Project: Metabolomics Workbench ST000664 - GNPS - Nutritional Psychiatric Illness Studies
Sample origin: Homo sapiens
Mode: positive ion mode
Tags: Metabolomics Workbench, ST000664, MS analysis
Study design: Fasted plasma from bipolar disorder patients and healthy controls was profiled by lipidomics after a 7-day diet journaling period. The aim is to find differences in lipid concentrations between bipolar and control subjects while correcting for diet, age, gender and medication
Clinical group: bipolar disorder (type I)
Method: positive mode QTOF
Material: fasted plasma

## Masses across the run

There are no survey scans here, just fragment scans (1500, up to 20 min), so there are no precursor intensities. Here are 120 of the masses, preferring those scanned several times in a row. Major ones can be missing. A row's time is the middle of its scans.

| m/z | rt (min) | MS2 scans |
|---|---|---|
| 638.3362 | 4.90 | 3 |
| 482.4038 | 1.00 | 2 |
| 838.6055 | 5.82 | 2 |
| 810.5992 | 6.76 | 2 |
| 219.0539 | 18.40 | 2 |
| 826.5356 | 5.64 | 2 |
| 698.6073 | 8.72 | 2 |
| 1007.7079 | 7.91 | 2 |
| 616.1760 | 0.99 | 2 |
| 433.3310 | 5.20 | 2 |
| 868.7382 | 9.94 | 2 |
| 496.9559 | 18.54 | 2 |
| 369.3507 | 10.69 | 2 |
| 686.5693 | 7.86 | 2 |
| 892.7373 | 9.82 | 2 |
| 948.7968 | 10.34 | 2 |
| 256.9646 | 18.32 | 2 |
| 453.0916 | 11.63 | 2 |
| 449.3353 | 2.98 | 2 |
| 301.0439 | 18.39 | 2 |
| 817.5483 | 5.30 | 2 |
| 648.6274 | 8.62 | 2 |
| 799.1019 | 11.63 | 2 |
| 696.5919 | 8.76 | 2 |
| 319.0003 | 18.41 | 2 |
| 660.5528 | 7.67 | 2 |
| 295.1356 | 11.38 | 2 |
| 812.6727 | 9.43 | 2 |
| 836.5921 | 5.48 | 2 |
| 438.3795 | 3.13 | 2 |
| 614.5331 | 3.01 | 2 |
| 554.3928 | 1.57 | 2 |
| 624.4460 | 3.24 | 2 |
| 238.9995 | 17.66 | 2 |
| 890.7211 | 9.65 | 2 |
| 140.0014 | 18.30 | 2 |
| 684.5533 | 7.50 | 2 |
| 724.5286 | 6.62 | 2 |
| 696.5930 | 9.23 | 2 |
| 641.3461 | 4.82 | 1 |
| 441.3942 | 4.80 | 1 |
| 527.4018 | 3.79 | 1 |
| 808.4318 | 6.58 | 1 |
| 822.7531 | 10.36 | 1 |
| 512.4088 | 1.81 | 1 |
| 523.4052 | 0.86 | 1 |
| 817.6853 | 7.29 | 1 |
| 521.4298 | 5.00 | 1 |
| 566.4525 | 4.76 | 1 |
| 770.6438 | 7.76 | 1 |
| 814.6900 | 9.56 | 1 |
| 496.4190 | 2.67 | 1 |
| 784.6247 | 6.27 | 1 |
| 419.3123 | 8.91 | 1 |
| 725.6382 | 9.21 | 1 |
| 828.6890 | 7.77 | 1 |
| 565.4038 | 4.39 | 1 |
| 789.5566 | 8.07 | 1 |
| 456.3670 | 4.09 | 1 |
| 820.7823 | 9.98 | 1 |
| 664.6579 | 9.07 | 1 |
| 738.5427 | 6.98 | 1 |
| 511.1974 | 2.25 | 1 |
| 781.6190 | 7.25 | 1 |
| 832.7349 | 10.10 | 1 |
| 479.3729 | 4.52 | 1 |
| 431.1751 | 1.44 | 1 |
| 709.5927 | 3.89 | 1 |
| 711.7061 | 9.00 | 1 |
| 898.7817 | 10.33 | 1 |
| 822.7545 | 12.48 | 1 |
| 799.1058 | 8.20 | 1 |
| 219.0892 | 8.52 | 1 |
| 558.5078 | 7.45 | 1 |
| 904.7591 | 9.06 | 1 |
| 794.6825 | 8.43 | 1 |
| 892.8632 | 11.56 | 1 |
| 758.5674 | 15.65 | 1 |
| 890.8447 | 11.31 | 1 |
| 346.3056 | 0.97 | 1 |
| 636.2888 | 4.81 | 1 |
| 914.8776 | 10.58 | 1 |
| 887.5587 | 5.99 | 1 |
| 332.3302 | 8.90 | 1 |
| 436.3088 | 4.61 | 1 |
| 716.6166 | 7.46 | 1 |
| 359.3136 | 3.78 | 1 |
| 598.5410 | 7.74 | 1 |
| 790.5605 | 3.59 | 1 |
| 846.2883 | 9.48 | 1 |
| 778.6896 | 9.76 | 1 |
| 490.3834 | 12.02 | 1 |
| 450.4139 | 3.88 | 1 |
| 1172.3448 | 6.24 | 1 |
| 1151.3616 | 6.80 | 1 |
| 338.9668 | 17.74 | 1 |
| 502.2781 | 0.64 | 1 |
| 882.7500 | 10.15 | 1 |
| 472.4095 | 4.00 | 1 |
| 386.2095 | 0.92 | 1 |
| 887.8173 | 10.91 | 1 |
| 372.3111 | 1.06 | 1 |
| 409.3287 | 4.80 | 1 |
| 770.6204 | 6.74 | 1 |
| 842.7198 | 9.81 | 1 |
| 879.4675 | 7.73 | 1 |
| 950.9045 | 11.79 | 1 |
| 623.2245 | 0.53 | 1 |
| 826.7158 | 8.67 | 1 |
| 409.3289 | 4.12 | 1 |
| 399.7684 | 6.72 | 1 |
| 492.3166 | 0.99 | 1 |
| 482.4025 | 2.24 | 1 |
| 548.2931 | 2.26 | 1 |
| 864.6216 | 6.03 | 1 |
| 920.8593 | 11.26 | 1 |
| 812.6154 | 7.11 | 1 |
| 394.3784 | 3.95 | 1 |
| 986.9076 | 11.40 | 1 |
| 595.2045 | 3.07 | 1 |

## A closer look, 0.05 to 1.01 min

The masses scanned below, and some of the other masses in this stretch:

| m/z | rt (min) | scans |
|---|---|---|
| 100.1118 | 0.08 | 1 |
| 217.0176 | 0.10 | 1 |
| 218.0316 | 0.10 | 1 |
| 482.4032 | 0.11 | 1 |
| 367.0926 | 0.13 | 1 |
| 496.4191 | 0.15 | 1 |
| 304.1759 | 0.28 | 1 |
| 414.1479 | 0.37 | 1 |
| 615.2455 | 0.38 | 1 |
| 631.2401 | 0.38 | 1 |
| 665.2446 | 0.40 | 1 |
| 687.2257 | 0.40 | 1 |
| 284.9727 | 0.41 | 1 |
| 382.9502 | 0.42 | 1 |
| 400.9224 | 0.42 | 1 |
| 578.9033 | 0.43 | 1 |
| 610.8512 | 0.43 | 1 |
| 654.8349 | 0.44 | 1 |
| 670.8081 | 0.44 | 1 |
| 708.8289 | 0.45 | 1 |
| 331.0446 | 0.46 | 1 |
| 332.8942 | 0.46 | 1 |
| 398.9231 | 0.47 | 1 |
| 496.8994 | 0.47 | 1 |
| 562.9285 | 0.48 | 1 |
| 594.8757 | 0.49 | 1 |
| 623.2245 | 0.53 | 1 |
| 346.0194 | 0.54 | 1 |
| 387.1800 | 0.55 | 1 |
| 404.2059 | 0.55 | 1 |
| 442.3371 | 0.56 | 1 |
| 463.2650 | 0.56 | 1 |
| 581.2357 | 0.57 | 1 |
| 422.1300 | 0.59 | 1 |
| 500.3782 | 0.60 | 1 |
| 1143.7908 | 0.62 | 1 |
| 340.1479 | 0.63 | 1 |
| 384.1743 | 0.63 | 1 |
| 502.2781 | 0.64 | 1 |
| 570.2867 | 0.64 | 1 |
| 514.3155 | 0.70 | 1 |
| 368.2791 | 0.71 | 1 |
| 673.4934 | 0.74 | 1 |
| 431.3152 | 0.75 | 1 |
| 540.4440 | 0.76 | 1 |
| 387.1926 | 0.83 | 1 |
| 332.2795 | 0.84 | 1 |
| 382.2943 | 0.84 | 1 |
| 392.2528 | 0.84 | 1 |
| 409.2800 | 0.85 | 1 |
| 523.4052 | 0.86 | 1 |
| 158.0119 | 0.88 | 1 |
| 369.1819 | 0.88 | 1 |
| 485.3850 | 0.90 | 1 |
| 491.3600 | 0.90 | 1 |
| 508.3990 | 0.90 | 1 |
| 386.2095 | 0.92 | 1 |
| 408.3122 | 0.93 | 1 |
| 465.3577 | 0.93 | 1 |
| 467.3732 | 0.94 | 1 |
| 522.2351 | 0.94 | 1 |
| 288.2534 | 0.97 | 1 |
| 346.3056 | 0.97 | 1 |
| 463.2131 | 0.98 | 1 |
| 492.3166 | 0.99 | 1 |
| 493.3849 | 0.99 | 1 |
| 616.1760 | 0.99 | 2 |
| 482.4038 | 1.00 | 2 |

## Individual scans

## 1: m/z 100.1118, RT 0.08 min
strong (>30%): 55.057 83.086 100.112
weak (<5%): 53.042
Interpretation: Best ion formula, uncertain: C6H14N+. A better scan would help confirm this.

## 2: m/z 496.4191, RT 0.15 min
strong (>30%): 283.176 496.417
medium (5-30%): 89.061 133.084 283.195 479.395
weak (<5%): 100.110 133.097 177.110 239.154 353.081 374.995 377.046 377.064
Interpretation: Mass differences fit NH3 to 479.395. Small ions: 89.061 C4H9O2+.

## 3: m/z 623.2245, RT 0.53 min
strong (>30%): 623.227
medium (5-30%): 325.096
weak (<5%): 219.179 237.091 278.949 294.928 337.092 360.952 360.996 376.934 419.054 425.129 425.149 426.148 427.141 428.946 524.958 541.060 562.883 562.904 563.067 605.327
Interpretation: Candidate ion formulas, none certain: C23H40N2NaO16+ 0.15.

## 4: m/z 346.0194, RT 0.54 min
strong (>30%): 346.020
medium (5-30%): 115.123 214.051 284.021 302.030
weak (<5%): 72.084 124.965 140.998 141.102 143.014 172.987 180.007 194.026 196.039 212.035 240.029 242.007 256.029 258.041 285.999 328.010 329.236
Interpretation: Reads as metal adduct ion.

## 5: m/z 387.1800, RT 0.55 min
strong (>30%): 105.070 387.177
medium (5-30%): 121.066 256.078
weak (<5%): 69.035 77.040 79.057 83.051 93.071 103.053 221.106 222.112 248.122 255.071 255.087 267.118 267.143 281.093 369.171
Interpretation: Small ions: 105.070 C8H9+. Candidate ion formulas, none certain: C20H24FN4O3+ 0.10.

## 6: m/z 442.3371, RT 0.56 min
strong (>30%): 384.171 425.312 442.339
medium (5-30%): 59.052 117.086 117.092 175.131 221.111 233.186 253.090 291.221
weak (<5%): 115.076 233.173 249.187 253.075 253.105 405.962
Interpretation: Likely PPG (7), CC(O)COC(C)COC(C)COC(C)COC(C)COC(C)COC(C)CO or a close isomer (C21H44O8, [M+NH4]+). Likely class: Organooxygen compounds. A better scan would help confirm this.
Fragment ions:
m/z 117.092 C6H13O2+
m/z 425.312 C21H45O8+ (loss of NH3)
m/z 442.339 precursor
Ranked candidates for C21H44O8 [M+NH4]+:
PPG (7), CC(O)COC(C)COC(C)COC(C)COC(C)COC(C)COC(C)CO, p=0.37
CC(O)COCC(C)OCC(C)OCC(C)OCC(C)OCC(C)OCC(C)O, p=0.06
OCCCOCCCOCCCOCCCOCCCOCCCOCCCO, p=0.05
other, p=0.52

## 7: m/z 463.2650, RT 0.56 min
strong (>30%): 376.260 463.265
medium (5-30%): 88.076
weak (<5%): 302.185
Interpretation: Elutes with scan 6, and the two masses fit one molecule, C21H44O8, as [M+NH4]+ there and [M+K]+ here. That would make the ion C21H44KO8+.

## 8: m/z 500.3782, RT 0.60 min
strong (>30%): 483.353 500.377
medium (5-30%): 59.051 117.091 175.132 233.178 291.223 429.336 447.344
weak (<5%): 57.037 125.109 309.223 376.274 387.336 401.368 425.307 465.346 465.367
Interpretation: [M+NH4]+ of C24H50O9; a weak lead is PPG (8), CC(O)COC(C)COC(C)COC(C)COC(C)COC(C)COC(C)COC(C)CO or something close to it. A better scan would help confirm this.
Fragment ions:
m/z 117.091 C6H13O2+
m/z 233.178 C15H23NO+•
m/z 465.346 C24H49O8+ (loss of H2O + NH3)
m/z 483.353 C24H51O9+ (loss of NH3)
m/z 500.377 precursor
Ranked candidates for C24H50O9 [M+NH4]+:
PPG (8), CC(O)COC(C)COC(C)COC(C)COC(C)COC(C)COC(C)COC(C)CO, p=0.23
other, p=0.77

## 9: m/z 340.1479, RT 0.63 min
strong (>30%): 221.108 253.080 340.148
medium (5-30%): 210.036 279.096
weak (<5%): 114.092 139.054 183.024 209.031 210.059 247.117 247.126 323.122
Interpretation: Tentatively Quetiapine Hydroxy Impurity, OCCN1CCN(C2=Nc3ccccc3Sc3ccccc32)CC1 (C19H21N3OS, [M+H]+). Likely class: Benzothiazepines.
Fragment ions:
m/z 210.036 C13H8NS+
m/z 221.108 C15H13N2+
m/z 253.080 C15H13N2S+ (loss of C4H9NO)
m/z 279.096 C17H15N2S+ (loss of C2H7NO)
m/z 340.148 precursor
Ranked candidates for C19H21N3OS [M+H]+:
Quetiapine Hydroxy Impurity, OCCN1CCN(C2=Nc3ccccc3Sc3ccccc32)CC1, p=0.68
[CH2-][S+]1C2=C(C=C=C2)C(N2CCN(CCO)CC2)=Nc2ccccc21 (in silico), p=0.03
other, p=0.29

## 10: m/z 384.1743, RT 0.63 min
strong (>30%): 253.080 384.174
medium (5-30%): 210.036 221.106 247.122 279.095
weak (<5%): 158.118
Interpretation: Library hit: Quetiapine; C21H25N3O2S; [M+H]+; C1CN(C2=Nc3ccccc3Sc3ccccc32)CCN1CCOCCO. Regioisomers cannot be ruled out by MS2.
Fragment ions:
m/z 158.118 C8H16NO2+
m/z 210.036 C13H8NS+ from *C1=Nc2ccccc2Sc2ccccc21
m/z 221.106 C15H13N2+
m/z 247.122 C17H15N2+
m/z 253.080 C15H13N2S+
m/z 279.095 C17H15N2S+
m/z 384.174 precursor

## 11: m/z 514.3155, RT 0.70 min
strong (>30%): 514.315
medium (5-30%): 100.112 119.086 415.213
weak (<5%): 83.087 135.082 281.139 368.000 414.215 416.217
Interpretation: Small ions: 135.082 C9H11O+, 119.086 C9H11+, 100.112 C6H14N+.

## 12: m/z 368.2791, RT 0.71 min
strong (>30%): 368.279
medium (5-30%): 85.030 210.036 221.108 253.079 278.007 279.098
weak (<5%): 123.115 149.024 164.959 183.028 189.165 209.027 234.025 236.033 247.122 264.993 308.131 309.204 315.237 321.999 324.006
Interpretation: Best ion formula, uncertain: C21H38NO4+.

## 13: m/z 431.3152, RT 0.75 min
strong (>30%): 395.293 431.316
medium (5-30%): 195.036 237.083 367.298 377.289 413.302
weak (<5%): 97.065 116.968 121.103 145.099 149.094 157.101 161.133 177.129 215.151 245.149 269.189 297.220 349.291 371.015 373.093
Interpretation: Best ion formula, uncertain: C27H43O4+. A better scan would help confirm this.

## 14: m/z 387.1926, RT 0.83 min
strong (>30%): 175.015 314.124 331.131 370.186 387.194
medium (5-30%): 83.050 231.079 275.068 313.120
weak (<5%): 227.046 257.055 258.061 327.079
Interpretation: Mass differences fit C4H8 to 331.131. Small ions: 83.050 C5H7O+.

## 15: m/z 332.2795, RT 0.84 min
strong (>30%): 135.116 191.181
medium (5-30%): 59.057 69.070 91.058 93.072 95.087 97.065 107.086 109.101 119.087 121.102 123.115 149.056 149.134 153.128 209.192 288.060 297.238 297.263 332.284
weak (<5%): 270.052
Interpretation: Best ion formula, uncertain: C18H38NO4+. This spectrum alone may not be enough to confirm it.

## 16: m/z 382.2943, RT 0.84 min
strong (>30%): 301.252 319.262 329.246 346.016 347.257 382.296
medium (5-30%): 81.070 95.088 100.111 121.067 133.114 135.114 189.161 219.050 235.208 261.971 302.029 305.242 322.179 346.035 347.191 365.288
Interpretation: The ion is C22H40NO4+.
Fragment ions:
m/z 81.070 C6H9+
m/z 301.252 C21H33O+
m/z 319.262 C21H35O2+ (loss of CH5NO2)
m/z 329.246 C22H33O2+ (loss of 2 H2O + NH3)
m/z 347.257 C22H35O3+ (loss of H2O + NH3)
m/z 382.296 precursor

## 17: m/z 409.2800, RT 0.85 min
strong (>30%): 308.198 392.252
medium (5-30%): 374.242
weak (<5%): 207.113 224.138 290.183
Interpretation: Best ion formula, uncertain: C21H37N4O4+.

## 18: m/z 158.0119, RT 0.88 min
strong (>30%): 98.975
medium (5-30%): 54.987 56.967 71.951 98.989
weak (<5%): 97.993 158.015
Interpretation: Reads as inorganic or metal-containing ion.

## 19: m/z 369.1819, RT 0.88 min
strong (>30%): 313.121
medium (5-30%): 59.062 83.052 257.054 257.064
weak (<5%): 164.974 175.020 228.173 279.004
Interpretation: Mass differences fit C4H8 to 313.121. Candidate ion formulas, none certain: C19H30O5P+ 0.17.

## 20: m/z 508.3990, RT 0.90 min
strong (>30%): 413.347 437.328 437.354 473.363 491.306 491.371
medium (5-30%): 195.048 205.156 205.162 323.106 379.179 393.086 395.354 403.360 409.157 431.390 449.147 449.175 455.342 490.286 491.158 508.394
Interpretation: Best ion formula, uncertain: C30H54NO5+.
Fragment ions:
m/z 395.354 C25H47O3+
m/z 403.360 C27H47O2+
m/z 431.390 C29H51O2+ (loss of CH3NO3)
m/z 437.328 C26H45O5+ (loss of C4H9N)
m/z 437.354 C26H47NO4+•
m/z 473.363 C30H49O4+ (loss of H2O + NH3)
m/z 491.371 C30H51O5+ (loss of NH3)

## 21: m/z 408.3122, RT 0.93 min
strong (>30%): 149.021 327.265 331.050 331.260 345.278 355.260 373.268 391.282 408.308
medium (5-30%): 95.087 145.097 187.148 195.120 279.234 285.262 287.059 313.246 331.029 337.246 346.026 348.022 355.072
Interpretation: No confident match or formula.

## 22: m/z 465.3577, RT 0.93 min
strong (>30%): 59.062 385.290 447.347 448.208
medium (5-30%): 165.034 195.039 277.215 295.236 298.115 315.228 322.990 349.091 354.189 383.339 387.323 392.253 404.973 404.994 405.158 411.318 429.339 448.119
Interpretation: Mass differences fit H2O to 447.347, 2 H2O to 429.339.

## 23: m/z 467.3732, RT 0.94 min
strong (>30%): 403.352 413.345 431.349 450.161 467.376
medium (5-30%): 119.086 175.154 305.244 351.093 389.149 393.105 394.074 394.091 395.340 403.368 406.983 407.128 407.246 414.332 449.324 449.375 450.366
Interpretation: Best ion formula, uncertain: C28H51O5+. A better scan would help confirm this. Much of the strong signal is not assigned to this ion.

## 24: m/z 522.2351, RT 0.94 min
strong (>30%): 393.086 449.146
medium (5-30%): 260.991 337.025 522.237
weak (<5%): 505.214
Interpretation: Candidate ion formulas, none certain: C23H40NO10S+ 0.44.

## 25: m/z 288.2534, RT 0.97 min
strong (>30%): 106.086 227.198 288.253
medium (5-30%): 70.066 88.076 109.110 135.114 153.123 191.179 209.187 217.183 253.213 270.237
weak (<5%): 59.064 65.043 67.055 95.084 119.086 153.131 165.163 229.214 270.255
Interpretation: Best ion formula, uncertain: C16H34NO3+. A better scan would help confirm this.

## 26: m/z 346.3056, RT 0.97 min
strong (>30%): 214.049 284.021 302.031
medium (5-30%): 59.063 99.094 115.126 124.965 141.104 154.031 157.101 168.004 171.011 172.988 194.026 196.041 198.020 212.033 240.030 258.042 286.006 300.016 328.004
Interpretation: Unassigned.

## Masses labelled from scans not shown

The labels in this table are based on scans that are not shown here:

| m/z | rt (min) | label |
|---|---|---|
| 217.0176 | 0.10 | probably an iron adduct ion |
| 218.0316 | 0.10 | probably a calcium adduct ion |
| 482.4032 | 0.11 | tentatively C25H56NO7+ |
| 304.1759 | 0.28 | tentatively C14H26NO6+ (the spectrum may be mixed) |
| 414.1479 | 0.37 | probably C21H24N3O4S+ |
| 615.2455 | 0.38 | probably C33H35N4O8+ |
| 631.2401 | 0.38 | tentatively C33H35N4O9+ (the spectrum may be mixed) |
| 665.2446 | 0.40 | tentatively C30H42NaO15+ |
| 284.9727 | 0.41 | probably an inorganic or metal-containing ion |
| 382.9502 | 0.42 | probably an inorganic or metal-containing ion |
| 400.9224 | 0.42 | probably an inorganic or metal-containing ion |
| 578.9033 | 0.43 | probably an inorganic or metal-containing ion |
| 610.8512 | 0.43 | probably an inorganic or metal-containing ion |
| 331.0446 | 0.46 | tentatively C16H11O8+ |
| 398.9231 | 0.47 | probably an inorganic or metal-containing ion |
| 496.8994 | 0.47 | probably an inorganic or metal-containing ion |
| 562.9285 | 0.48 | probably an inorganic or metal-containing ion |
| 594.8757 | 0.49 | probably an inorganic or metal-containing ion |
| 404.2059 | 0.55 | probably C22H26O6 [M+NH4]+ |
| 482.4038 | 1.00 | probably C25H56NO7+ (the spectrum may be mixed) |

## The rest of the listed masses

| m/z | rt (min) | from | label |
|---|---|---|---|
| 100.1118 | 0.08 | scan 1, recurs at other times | tentatively C6H14N+ (perhaps background, or a peak's tail) |
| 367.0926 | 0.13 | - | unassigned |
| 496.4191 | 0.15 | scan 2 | unassigned |
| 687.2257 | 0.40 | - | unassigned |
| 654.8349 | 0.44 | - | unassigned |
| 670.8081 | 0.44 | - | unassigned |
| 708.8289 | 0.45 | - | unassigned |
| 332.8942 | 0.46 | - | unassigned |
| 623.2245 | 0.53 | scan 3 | unassigned |
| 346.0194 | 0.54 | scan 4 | probably a metal adduct ion |
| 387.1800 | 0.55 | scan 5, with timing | probably [M+H]+ of the molecule that gives 404.2059 (C22H26O6) |
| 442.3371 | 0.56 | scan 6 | likely PPG (7) or an isomer, C21H44O8 [M+NH4]+, usually a lab contaminant |
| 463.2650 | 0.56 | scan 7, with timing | probably [M+K]+ of the molecule that gives 442.3371 (likely PPG (7) or an isomer), usually a lab contaminant |
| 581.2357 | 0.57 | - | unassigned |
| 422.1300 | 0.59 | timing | probably [M+K]+ of the molecule that gives 384.1743 (putatively Quetiapine) |
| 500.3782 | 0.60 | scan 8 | tentatively PPG (8) or an isomer, C24H50O9 [M+NH4]+, usually a lab contaminant |
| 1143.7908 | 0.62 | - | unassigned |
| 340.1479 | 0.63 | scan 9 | tentatively Quetiapine Hydroxy Impurity, C19H21N3OS [M+H]+ |
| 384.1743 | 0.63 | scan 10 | putatively Quetiapine, C21H25N3O2S [M+H]+ |
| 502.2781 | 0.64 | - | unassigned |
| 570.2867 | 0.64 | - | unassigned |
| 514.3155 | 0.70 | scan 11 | unassigned |
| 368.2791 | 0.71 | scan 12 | tentatively C21H38NO4+ |
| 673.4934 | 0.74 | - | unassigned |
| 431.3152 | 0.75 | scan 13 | tentatively C27H43O4+ |
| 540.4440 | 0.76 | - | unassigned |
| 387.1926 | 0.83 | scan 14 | unassigned |
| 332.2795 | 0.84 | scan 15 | tentatively C18H38NO4+ |
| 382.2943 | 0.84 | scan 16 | C22H40NO4+ |
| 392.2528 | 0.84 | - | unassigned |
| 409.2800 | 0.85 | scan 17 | tentatively C21H37N4O4+ |
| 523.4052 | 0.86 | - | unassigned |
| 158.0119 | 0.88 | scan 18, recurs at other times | probably an inorganic or metal-containing ion (perhaps background, or a peak's tail) |
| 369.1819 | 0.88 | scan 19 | unassigned |
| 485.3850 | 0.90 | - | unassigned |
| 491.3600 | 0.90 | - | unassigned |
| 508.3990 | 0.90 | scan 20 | tentatively C30H54NO5+ |
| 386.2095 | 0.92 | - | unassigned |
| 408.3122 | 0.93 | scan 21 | unassigned |
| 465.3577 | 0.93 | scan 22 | unassigned |
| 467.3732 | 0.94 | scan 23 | tentatively C28H51O5+ (the spectrum may be mixed) |
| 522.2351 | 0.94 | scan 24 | unassigned |
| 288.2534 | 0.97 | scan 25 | tentatively C16H34NO3+ |
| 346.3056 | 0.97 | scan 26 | unassigned |
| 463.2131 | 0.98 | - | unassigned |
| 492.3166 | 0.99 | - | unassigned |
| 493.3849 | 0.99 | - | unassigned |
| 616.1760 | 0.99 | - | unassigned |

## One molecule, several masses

- At 0.55 min, 2 masses probably come from one molecule, C22H26O6: 404.2059 [M+NH4]+ and 387.1800 [M+H]+.
- At 0.56 min, 2 masses probably come from one molecule, likely PPG (7) or an isomer (C21H44O8), usually a lab contaminant: 442.3371 [M+NH4]+ and 463.2650 [M+K]+.
- At 0.63 min, 2 masses probably come from one molecule, putatively Quetiapine (C21H25N3O2S): 384.1743 [M+H]+ and 422.1300 [M+K]+.